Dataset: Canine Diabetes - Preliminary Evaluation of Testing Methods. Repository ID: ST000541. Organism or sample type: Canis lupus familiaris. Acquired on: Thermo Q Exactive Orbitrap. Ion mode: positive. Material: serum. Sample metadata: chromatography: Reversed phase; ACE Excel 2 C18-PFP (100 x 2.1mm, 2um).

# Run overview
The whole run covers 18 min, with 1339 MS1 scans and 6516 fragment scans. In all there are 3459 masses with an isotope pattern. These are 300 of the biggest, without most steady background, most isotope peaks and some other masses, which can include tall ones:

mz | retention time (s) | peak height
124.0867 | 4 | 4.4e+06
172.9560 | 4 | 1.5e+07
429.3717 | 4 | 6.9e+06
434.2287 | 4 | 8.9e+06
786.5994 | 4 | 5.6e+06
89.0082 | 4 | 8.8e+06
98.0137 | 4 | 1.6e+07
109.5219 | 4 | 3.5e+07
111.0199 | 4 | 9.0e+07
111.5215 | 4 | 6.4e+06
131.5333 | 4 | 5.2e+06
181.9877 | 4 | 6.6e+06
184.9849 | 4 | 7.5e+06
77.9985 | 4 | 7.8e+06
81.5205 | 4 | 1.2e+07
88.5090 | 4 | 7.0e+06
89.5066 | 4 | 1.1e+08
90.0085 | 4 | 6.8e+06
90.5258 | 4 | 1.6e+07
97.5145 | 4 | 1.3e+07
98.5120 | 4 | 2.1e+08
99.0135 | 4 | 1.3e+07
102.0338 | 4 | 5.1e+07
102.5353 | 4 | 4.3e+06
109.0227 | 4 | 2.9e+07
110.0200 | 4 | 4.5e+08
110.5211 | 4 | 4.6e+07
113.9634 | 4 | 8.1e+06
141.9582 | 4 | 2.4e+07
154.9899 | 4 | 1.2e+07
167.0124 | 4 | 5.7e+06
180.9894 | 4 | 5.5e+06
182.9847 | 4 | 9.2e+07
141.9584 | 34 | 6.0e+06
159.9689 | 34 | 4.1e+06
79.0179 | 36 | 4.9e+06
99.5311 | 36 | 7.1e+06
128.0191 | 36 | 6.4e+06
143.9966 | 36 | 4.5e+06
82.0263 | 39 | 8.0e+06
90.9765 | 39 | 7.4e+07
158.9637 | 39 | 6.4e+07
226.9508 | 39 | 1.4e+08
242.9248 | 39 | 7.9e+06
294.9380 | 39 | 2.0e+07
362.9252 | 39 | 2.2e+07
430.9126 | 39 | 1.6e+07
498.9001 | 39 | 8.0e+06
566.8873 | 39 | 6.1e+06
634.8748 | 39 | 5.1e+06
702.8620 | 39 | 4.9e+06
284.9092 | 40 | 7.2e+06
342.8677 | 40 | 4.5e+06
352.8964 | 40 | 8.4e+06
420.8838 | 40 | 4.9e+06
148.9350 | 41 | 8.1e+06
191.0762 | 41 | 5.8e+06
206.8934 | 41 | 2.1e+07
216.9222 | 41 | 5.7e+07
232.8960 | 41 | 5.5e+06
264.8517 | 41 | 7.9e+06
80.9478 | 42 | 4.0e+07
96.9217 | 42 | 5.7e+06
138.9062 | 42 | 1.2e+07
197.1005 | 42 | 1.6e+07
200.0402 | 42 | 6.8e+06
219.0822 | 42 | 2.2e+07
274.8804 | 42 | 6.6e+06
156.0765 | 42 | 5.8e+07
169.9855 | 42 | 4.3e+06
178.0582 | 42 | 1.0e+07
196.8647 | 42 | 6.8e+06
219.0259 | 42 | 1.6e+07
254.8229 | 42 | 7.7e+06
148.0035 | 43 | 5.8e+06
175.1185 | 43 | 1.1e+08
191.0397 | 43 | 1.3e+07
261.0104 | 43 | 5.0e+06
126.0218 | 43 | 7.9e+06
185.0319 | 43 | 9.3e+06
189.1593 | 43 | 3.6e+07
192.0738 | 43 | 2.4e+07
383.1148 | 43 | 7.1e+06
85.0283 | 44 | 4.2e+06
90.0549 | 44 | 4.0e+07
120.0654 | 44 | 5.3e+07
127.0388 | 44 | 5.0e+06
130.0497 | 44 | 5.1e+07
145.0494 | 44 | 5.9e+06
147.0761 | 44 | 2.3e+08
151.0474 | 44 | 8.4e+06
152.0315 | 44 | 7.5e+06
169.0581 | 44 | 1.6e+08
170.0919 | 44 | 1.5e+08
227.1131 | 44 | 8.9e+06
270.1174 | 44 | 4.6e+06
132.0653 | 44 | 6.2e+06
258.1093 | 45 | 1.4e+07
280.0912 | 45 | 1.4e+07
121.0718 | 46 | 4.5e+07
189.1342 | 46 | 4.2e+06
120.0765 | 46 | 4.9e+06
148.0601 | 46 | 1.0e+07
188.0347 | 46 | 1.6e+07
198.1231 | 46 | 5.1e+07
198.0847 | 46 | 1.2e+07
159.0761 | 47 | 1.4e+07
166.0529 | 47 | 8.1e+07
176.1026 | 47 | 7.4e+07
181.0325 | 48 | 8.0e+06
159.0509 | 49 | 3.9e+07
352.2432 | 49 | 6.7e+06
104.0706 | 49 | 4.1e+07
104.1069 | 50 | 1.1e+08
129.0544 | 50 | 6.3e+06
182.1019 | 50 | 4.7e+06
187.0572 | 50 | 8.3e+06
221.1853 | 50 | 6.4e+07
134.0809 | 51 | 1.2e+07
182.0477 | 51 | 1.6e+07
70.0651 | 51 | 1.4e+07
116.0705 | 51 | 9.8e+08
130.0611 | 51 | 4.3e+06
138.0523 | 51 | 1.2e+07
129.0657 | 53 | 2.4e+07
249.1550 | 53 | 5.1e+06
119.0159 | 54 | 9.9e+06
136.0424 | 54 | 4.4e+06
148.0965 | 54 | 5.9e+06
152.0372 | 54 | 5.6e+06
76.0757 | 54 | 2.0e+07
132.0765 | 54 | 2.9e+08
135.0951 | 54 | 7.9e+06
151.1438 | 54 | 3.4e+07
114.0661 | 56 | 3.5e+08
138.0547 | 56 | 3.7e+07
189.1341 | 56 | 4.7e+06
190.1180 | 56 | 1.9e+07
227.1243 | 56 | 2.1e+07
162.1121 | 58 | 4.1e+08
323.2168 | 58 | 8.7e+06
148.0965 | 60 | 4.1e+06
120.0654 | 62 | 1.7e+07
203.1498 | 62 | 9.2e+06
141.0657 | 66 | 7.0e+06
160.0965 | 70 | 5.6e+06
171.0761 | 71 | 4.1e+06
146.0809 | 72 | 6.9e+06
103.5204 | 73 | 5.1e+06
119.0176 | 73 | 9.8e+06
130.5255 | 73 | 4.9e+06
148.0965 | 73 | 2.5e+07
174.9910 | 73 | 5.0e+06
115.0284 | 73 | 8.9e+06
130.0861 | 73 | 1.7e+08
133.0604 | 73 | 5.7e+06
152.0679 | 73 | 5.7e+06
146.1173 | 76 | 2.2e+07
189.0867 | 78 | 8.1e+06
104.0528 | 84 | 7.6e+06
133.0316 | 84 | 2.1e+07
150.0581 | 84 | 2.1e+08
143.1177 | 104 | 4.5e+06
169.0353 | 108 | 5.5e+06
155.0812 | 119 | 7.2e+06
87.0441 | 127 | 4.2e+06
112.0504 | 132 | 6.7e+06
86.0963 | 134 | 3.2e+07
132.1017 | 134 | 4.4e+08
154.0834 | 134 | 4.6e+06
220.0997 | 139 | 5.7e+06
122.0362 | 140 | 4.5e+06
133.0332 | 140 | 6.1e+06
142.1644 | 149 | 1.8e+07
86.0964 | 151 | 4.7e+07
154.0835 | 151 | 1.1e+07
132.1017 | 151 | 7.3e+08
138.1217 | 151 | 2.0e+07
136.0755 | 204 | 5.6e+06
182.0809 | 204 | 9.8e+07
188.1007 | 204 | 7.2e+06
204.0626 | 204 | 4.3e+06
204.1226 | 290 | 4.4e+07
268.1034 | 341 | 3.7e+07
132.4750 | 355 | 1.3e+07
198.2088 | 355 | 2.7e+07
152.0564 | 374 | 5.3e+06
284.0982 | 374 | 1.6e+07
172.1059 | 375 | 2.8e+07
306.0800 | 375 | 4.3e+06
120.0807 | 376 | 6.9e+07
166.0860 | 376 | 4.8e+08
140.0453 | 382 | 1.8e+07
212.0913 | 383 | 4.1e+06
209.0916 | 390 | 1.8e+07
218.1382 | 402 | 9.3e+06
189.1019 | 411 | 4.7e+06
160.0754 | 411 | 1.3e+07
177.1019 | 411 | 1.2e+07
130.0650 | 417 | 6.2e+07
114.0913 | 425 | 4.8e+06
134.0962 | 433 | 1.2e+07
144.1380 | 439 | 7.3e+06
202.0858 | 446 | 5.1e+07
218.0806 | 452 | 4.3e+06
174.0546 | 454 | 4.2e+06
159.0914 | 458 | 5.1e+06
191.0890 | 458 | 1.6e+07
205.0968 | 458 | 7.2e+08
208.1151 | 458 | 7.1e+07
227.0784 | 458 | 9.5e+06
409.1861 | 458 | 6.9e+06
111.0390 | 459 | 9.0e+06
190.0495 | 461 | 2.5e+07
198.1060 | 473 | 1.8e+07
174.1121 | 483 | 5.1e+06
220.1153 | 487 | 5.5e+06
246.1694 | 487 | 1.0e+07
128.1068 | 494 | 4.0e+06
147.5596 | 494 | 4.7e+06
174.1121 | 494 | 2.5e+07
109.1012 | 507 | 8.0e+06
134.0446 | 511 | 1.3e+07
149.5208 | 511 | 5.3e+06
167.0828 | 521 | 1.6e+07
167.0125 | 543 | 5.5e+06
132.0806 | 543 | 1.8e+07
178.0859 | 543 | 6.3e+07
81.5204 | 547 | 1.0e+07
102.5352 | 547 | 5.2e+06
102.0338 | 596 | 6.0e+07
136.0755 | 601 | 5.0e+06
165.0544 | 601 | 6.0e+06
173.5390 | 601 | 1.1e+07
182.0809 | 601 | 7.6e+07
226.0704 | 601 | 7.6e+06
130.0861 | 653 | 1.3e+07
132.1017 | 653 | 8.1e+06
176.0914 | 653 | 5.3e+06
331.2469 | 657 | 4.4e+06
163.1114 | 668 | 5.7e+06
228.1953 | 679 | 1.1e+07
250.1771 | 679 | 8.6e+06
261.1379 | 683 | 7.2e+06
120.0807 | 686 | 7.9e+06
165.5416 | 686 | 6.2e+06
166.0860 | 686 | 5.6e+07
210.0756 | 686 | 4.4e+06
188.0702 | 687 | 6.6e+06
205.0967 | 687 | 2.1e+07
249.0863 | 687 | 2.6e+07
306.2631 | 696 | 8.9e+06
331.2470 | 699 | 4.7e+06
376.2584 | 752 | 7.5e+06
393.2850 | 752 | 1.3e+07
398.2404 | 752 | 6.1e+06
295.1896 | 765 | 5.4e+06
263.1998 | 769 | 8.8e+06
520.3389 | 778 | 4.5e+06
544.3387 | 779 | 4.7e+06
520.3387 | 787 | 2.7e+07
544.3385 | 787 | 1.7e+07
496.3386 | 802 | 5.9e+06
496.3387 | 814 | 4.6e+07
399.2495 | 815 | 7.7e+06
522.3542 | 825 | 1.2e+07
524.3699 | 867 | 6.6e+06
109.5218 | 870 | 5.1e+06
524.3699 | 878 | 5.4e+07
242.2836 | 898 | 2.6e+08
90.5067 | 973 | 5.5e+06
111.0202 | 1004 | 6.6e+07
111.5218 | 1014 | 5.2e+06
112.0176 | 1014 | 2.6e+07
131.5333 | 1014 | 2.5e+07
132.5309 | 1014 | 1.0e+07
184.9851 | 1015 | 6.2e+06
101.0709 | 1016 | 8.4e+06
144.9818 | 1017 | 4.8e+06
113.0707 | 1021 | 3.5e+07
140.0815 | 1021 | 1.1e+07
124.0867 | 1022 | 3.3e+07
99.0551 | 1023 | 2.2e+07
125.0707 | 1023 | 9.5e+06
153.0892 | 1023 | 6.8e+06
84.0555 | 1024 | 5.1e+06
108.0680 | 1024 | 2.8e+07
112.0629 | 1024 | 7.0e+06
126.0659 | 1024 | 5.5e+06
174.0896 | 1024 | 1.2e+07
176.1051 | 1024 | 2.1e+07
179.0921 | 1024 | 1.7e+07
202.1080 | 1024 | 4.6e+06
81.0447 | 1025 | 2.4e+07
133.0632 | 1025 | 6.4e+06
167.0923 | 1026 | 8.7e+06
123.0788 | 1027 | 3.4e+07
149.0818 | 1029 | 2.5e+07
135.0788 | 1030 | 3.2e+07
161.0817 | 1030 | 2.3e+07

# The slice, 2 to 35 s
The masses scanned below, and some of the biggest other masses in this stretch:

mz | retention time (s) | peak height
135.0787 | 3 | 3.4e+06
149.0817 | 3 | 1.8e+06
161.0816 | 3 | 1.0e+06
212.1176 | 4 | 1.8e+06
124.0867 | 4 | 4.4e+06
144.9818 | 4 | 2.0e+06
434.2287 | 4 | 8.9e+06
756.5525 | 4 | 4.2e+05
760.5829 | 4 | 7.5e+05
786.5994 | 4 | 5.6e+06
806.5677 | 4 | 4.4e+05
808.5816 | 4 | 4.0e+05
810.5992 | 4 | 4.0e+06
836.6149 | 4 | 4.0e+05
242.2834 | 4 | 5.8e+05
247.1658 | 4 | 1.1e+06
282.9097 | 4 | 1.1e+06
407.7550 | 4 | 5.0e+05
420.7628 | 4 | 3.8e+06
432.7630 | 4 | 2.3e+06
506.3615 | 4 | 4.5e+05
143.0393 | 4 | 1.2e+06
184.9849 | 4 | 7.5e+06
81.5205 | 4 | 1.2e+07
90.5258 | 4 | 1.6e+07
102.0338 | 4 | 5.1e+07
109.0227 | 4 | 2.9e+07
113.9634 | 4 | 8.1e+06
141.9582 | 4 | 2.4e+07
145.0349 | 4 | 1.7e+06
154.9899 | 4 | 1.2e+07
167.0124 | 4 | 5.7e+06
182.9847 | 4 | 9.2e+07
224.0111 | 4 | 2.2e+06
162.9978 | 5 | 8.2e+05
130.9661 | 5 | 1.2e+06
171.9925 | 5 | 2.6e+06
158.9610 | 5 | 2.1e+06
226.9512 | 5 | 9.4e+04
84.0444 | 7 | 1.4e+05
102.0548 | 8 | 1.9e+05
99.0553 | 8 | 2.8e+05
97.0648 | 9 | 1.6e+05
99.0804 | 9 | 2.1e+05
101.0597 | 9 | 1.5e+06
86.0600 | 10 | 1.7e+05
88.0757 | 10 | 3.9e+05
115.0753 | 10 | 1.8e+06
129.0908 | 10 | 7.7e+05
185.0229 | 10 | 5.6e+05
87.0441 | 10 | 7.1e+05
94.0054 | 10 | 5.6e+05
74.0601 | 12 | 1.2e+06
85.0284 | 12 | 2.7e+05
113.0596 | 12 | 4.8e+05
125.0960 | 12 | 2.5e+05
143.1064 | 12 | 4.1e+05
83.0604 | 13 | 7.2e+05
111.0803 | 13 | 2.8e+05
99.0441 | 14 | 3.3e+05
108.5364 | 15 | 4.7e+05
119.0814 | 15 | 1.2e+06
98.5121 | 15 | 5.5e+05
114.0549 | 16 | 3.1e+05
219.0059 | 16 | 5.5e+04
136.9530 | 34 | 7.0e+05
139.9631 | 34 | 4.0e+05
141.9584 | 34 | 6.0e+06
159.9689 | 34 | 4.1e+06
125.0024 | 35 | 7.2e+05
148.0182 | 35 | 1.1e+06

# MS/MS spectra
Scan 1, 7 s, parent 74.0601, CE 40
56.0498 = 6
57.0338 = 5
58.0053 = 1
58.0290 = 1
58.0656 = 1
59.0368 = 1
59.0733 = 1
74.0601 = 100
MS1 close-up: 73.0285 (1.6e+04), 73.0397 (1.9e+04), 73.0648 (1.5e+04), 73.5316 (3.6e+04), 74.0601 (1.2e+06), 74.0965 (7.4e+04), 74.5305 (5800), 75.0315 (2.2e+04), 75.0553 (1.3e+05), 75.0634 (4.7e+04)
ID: Precursor loses NH3 to 57.0338, H2O to 56.0498. Peaks explained: 57.0338 C3H5O+, 56.0498 C3H6N+. C3H8NO+; most likely C3H7NO as [M+H]+. No structure assigned. (p = 0.94).
Ranked candidates for C3H7NO [M+H]+: 0.43 Aminoacetone, CC(=O)CN; 0.04 Propanamide, CCC(N)=O; 0.03 3-Aminopropanal, NCCC=O; 0.50 not listed

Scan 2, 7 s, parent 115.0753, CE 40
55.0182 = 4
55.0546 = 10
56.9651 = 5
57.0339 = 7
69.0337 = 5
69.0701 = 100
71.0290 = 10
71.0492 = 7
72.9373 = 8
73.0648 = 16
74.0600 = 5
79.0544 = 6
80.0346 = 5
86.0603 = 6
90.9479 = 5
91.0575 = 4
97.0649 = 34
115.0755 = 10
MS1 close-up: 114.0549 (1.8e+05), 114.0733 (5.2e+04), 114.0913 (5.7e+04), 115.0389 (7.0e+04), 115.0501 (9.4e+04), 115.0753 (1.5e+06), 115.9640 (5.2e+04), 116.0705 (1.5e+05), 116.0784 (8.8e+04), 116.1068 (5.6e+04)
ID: Fragments: 97.0649 C6H9O+, 73.0648 C4H9O+, 71.0492 C4H7O+, 69.0701 C5H9+, 57.0339 C3H5O+, 55.0546 C4H7+. C6H11O2+; most likely C6H10O2 as [M+H]+. No structure assigned. (p = 0.99). Likely class: Lactones.
Ranked candidates for C6H10O2 [M+H]+: 0.08 5-Hexanolide, CC1CCCC(=O)O1; 0.07 Caprolactone, O=C1CCCCCO1; 0.85 not listed

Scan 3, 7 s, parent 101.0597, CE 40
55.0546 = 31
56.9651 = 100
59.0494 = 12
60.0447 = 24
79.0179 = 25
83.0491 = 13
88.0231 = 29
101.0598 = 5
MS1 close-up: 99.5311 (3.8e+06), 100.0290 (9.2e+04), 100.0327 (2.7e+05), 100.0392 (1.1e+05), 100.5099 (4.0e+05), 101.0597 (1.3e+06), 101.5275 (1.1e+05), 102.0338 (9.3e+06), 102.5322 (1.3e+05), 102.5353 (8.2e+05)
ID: Precursor loses H2O to 83.0491, C2H2O to 59.0494, CH2O2 to 55.0546. Assigned ions: 83.0491 C5H7O+, 59.0494 C3H7O+, 55.0546 C4H7+. C5H9O2+; most likely C5H8O2 as [M+H]+. No structure assigned. Much of the strong signal is not assigned to this ion.

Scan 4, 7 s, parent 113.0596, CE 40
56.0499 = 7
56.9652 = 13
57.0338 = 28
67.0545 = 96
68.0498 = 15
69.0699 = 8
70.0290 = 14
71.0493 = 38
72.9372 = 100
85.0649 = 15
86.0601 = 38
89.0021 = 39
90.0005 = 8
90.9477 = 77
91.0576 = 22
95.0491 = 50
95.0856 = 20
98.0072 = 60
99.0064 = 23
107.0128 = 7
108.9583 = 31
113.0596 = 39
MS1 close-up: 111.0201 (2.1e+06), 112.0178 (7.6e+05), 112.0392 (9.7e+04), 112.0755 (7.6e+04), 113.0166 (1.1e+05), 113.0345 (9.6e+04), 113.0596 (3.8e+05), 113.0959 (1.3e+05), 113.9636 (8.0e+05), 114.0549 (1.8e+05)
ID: Precursor loses H2O to 95.0491, C2H2O to 71.0493, CH2O2 to 67.0545. Assigned product ions: 95.0491 C6H7O+, 71.0493 C4H7O+, 67.0545 C5H7+, 57.0338 C3H5O+. C6H9O2+; most likely C6H8O2 as [M+H]+. No structure assigned. Much of the strong signal is not assigned to this ion. The spectrum may be mixed.

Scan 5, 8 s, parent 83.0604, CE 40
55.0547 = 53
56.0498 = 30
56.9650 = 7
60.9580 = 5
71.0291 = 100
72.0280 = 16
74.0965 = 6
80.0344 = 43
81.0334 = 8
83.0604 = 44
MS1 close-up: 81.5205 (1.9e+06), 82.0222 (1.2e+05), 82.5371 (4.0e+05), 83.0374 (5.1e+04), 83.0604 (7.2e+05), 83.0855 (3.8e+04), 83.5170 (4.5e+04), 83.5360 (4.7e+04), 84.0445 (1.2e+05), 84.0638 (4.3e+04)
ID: Precursor loses HCN to 56.0498. C4H7N2+; most likely C4H6N2 as [M+H]+. No structure assigned.

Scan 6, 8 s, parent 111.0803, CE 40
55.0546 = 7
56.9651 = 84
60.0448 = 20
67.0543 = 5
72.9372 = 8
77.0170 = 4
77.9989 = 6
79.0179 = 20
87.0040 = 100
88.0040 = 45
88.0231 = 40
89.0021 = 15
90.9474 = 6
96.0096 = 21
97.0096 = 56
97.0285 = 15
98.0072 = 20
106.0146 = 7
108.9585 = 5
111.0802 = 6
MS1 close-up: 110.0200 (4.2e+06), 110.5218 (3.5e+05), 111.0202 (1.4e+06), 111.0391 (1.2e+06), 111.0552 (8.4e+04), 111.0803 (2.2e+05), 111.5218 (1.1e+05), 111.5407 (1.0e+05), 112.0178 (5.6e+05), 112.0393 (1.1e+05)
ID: Ion formula probably C7H11O+. This scan alone may not settle the call. Much of the strong signal is not assigned to this ion. The spectrum may be mixed.

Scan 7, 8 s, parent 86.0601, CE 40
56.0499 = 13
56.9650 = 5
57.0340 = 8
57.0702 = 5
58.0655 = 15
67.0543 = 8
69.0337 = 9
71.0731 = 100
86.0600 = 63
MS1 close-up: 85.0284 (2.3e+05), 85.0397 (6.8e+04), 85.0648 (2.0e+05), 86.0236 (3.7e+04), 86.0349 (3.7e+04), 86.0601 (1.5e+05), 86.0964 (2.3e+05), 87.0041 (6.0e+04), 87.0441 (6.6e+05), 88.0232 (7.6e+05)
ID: Assigned product ions: 58.0655 C3H8N+, 56.0499 C3H6N+. C4H8NO+; most likely C4H7NO as [M+H]+. No structure assigned. The spectrum may be mixed.

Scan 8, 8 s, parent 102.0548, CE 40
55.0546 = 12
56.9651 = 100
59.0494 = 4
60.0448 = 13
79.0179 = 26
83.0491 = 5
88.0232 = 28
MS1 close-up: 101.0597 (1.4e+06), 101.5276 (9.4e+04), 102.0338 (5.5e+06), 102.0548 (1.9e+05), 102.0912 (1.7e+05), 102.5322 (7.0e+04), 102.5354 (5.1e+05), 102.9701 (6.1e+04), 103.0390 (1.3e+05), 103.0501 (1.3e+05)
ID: Assigned product ions: 60.0448 C2H6NO+, 59.0494 C3H7O+. Ion formula probably C4H8NO2+. Much of the strong signal is not assigned to this ion. The spectrum may be mixed.

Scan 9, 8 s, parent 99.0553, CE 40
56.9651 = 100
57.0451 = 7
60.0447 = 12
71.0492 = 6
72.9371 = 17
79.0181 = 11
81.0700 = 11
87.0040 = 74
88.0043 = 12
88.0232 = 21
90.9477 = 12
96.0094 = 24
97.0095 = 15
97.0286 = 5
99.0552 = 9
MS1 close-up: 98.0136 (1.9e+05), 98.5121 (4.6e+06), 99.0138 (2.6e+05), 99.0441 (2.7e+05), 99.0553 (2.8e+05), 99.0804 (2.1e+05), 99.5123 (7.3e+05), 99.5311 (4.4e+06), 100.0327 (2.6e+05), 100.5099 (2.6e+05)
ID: Ion formula probably C4H7N2O+. The call may need more than this one scan. Much of the strong signal is not assigned to this ion. The spectrum may be mixed.

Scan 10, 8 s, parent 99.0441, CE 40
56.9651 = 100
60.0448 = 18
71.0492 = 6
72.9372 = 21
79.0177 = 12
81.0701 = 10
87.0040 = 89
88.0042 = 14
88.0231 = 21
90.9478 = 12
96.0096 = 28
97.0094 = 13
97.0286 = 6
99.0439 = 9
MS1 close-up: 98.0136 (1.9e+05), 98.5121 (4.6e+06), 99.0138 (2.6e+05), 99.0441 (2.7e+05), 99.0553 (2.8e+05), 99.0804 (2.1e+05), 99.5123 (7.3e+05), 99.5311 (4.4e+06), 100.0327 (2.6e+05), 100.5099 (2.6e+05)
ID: Ion formula probably C5H7O2+. The call may need more than this one scan. Much of the strong signal is not assigned to this ion. The spectrum may be mixed.

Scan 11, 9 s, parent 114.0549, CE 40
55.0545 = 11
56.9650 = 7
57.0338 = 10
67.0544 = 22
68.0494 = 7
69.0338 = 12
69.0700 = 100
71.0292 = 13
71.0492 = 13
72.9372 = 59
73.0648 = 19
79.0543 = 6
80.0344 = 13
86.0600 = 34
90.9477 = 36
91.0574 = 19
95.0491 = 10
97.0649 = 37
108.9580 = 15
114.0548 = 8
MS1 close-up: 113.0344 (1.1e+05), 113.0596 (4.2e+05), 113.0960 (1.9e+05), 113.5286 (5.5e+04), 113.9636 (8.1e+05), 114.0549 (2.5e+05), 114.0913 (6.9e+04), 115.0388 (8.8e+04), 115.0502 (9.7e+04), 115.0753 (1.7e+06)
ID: Precursor loses CO to 86.0600. Assigned product ions: 86.0600 C4H8NO+, 71.0492 C4H7O+, 69.0338 C4H5O+, 55.0545 C4H7+. C5H8NO2+; most likely C5H7NO2 as [M+H]+. No structure assigned. Much of the strong signal is not assigned to this ion. The spectrum may be mixed.

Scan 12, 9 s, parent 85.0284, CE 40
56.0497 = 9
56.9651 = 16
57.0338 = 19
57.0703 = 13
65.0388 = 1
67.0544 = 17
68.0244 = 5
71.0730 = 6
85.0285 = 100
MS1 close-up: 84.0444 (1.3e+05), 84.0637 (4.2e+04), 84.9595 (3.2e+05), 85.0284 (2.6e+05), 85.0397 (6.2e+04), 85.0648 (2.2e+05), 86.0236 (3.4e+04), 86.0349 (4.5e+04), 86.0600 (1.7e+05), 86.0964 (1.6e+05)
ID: Precursor loses CO to 57.0338. C4H5O2+; most likely C4H4O2 as [M+H]+. No structure assigned. The spectrum may be mixed.

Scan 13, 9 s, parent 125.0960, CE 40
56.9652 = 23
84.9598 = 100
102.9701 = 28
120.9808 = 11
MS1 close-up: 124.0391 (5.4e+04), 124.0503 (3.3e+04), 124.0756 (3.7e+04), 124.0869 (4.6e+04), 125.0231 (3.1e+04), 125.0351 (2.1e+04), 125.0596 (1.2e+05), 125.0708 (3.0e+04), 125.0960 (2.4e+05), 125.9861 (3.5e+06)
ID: Ion formula probably C8H13O+. This scan alone may not settle the call. Much of the strong signal is not assigned to this ion. The spectrum may be mixed.

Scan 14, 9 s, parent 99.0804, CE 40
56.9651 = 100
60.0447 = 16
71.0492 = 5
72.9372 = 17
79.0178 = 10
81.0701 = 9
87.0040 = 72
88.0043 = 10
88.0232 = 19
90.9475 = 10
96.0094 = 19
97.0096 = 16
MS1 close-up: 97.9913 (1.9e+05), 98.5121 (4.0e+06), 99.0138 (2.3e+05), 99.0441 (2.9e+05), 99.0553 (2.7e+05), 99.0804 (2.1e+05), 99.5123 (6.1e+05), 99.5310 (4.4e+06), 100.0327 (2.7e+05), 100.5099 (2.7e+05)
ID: Ion formula probably C6H11O+. The call may need more than this one scan. Much of the strong signal is not assigned to this ion. The spectrum may be mixed.

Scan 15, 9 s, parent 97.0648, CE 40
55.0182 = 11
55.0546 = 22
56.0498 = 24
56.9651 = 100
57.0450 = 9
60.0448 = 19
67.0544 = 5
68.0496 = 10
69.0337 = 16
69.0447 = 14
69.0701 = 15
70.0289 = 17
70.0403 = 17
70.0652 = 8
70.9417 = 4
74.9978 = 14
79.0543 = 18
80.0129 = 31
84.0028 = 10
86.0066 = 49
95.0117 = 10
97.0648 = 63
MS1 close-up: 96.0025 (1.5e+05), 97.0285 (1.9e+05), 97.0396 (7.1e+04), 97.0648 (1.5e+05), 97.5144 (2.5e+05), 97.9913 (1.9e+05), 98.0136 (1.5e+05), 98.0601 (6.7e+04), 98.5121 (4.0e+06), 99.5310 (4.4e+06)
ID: Appears at about the same time as scan 2, and the two masses fit one molecule, C6H10O2, as [M+H]+ there and [M+H-H2O]+ here. That would make the ion C6H9O+.

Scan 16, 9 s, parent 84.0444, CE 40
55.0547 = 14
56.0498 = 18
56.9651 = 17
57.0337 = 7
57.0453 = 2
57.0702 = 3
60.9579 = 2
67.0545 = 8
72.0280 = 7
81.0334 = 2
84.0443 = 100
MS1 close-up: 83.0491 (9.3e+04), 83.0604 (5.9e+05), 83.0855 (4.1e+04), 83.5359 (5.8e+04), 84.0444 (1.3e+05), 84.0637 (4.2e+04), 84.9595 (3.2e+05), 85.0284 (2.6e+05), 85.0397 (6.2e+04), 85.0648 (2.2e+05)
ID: Precursor loses HCN to 57.0337, CO to 56.0498. Ion formula probably C4H6NO+. Possibly formed in the source. The spectrum may be mixed.

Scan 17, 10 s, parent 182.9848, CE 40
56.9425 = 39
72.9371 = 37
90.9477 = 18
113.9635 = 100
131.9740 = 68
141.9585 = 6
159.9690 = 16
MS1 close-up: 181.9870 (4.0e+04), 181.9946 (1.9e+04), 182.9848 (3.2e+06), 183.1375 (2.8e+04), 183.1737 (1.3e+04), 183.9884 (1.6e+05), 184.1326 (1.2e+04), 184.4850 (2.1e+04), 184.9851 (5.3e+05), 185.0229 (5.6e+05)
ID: Reads as inorganic or metal-containing ion. (p = 0.80)

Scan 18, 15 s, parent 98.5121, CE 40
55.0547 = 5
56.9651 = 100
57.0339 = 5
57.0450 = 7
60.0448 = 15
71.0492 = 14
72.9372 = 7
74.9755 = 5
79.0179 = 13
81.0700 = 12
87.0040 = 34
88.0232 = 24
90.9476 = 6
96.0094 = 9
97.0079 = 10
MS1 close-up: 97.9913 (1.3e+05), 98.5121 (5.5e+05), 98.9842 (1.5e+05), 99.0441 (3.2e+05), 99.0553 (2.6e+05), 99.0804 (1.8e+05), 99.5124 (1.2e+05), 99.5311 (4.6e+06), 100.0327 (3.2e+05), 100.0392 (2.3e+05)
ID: No formula scored well. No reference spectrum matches. The spectrum may be mixed.

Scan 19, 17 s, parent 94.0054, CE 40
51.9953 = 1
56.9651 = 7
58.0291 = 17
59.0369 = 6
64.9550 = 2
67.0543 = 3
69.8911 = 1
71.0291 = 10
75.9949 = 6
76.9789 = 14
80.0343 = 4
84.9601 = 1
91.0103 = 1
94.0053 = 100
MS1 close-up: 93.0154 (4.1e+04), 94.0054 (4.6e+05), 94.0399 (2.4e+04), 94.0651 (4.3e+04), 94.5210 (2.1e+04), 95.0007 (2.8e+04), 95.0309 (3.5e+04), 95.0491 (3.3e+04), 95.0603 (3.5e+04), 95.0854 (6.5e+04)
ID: Precursor loses NH3 to 76.9789, H2O to 75.9949, HCl to 58.0291. Assigned ions: 76.9789 C2H2ClO+, 58.0291 C2H4NO+. [M+H]+ of C2H4ClNO, probably Chloroacetamide, NC(=O)CCl. (p = 0.77). Likely class: Carboxylic acids and derivatives.
Ranked candidates for C2H4ClNO [M+H]+: 0.77 Chloroacetamide, NC(=O)CCl; 0.23 not listed

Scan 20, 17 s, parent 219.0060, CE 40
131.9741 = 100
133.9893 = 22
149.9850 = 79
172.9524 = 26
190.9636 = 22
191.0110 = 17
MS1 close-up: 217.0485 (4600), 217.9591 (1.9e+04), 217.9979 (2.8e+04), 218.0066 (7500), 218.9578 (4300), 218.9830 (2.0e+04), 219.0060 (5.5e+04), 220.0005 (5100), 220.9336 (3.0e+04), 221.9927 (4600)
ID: Reads as inorganic or metal-containing ion. (p = 0.80)

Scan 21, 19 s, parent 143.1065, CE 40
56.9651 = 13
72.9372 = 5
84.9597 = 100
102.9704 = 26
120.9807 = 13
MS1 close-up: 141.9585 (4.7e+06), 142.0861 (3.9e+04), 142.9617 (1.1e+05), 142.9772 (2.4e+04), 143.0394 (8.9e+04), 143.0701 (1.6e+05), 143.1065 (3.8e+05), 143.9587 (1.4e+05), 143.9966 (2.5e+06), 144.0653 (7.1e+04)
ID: Ion formula probably C8H15O2+. Much of the strong signal is not assigned to this ion. The spectrum may be mixed.

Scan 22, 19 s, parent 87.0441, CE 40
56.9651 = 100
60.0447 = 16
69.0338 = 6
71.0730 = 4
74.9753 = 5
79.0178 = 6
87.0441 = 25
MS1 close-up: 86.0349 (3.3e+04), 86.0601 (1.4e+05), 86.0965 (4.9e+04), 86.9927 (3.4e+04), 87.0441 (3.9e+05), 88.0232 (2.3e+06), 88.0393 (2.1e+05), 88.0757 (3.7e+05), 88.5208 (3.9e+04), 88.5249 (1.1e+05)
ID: No formula scored well. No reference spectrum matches.

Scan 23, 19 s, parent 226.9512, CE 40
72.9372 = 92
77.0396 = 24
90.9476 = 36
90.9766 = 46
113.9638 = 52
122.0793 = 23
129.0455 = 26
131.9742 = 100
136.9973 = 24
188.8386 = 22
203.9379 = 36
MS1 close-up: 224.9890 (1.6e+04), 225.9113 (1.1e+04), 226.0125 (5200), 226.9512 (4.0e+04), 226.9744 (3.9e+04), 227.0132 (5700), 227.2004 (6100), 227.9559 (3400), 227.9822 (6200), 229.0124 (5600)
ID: Reads as salt cluster ion. (p = 0.80) The spectrum may be mixed.

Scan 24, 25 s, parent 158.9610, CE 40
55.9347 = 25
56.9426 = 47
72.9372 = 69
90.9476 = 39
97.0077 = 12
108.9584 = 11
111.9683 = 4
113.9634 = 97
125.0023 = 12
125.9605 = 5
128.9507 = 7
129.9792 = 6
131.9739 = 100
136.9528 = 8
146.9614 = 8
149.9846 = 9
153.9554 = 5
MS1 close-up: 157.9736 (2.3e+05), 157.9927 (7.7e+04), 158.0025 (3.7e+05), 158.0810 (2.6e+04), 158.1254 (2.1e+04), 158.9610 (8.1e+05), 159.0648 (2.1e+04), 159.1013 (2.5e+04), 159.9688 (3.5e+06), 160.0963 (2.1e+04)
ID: Reads as inorganic or metal-containing ion. (p = 0.80)

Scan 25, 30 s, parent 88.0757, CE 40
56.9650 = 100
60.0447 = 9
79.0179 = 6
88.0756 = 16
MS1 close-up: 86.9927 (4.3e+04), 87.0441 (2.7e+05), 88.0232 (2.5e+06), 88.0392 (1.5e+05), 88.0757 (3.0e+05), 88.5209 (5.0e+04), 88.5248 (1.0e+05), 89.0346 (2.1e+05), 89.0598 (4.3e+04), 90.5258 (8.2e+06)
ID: Ion formula probably C4H10NO+. Much of the strong signal is not assigned to this ion. The spectrum may be mixed.

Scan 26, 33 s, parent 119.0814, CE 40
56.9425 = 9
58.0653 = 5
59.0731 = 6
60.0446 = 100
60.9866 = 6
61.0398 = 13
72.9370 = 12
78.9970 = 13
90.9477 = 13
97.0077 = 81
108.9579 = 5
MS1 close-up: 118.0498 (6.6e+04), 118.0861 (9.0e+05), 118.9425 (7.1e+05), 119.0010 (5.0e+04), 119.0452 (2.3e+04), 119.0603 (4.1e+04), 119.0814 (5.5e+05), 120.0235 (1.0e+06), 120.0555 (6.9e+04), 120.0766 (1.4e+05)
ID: Ion formula C4H11N2O2+; adduct and structure open. The spectrum may be mixed.

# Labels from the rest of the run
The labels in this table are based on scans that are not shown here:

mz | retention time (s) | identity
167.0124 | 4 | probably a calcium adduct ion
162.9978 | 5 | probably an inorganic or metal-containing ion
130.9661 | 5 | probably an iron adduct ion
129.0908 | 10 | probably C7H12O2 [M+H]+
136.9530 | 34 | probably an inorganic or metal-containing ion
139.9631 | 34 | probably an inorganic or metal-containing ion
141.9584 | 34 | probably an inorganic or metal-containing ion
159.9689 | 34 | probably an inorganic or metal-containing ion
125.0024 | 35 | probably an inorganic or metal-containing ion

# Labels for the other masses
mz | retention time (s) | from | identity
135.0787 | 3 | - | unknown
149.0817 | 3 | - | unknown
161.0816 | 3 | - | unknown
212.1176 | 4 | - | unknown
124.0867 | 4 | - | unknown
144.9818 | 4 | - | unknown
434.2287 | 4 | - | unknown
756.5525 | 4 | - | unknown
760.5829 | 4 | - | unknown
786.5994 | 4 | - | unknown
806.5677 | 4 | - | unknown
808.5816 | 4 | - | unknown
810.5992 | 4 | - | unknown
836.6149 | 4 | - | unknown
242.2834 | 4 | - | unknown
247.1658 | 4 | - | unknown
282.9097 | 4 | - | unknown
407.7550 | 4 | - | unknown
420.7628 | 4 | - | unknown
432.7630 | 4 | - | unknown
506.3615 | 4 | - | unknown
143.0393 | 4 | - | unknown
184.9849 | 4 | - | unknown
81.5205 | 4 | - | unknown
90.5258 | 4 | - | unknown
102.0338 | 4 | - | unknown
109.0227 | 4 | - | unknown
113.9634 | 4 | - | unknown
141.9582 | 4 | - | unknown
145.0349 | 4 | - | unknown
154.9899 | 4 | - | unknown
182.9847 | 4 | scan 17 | probably an inorganic or metal-containing ion
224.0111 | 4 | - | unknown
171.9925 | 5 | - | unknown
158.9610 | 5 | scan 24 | probably an inorganic or metal-containing ion
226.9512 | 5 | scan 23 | probably a salt cluster ion
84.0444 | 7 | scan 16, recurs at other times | tentatively C4H6NO+ (the spectrum may be mixed) (perhaps background, or a peak's tail)
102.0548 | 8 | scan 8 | tentatively C4H8NO2+ (the spectrum may be mixed)
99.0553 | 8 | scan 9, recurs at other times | tentatively C4H7N2O+ (the spectrum may be mixed) (perhaps background, or a peak's tail)
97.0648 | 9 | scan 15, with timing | probably [M+H-H2O]+ of the molecule that gives 115.0753 (C6H10O2)
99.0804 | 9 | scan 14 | tentatively C6H11O+ (the spectrum may be mixed)
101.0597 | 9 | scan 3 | probably C5H8O2 [M+H]+ (the spectrum may be mixed)
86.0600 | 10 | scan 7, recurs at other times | probably C4H7NO [M+H]+ (the spectrum may be mixed) (perhaps background, or a peak's tail)
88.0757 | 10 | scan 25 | tentatively C4H10NO+ (the spectrum may be mixed)
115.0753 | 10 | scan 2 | probably C6H10O2 [M+H]+
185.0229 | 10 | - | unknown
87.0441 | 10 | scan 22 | unknown
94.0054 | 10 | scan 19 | likely Chloroacetamide, C2H4ClNO [M+H]+
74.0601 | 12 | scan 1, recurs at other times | probably C3H7NO [M+H]+ (perhaps background, or a peak's tail)
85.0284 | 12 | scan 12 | probably C4H4O2 [M+H]+ (the spectrum may be mixed)
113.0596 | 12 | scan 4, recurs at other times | probably C6H8O2 [M+H]+ (the spectrum may be mixed) (perhaps background, or a peak's tail)
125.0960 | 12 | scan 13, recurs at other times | tentatively C8H13O+ (the spectrum may be mixed) (perhaps background, or a peak's tail)
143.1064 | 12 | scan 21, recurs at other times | tentatively C8H15O2+ (the spectrum may be mixed) (perhaps background, or a peak's tail)
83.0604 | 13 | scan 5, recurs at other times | probably C4H6N2 [M+H]+ (perhaps background, or a peak's tail)
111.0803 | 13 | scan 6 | tentatively C7H11O+ (the spectrum may be mixed)
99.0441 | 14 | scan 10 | tentatively C5H7O2+ (the spectrum may be mixed)
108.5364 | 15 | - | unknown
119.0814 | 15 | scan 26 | probably C4H11N2O2+ (the spectrum may be mixed)
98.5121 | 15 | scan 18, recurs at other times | unknown (perhaps background, or a peak's tail)
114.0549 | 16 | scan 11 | probably C5H7NO2 [M+H]+ (the spectrum may be mixed)
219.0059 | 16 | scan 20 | probably an inorganic or metal-containing ion
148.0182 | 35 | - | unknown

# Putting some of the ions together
- At 10 s, 2 masses probably come from one molecule, C6H10O2: 115.0753 [M+H]+ and 97.0648 [M+H-H2O]+.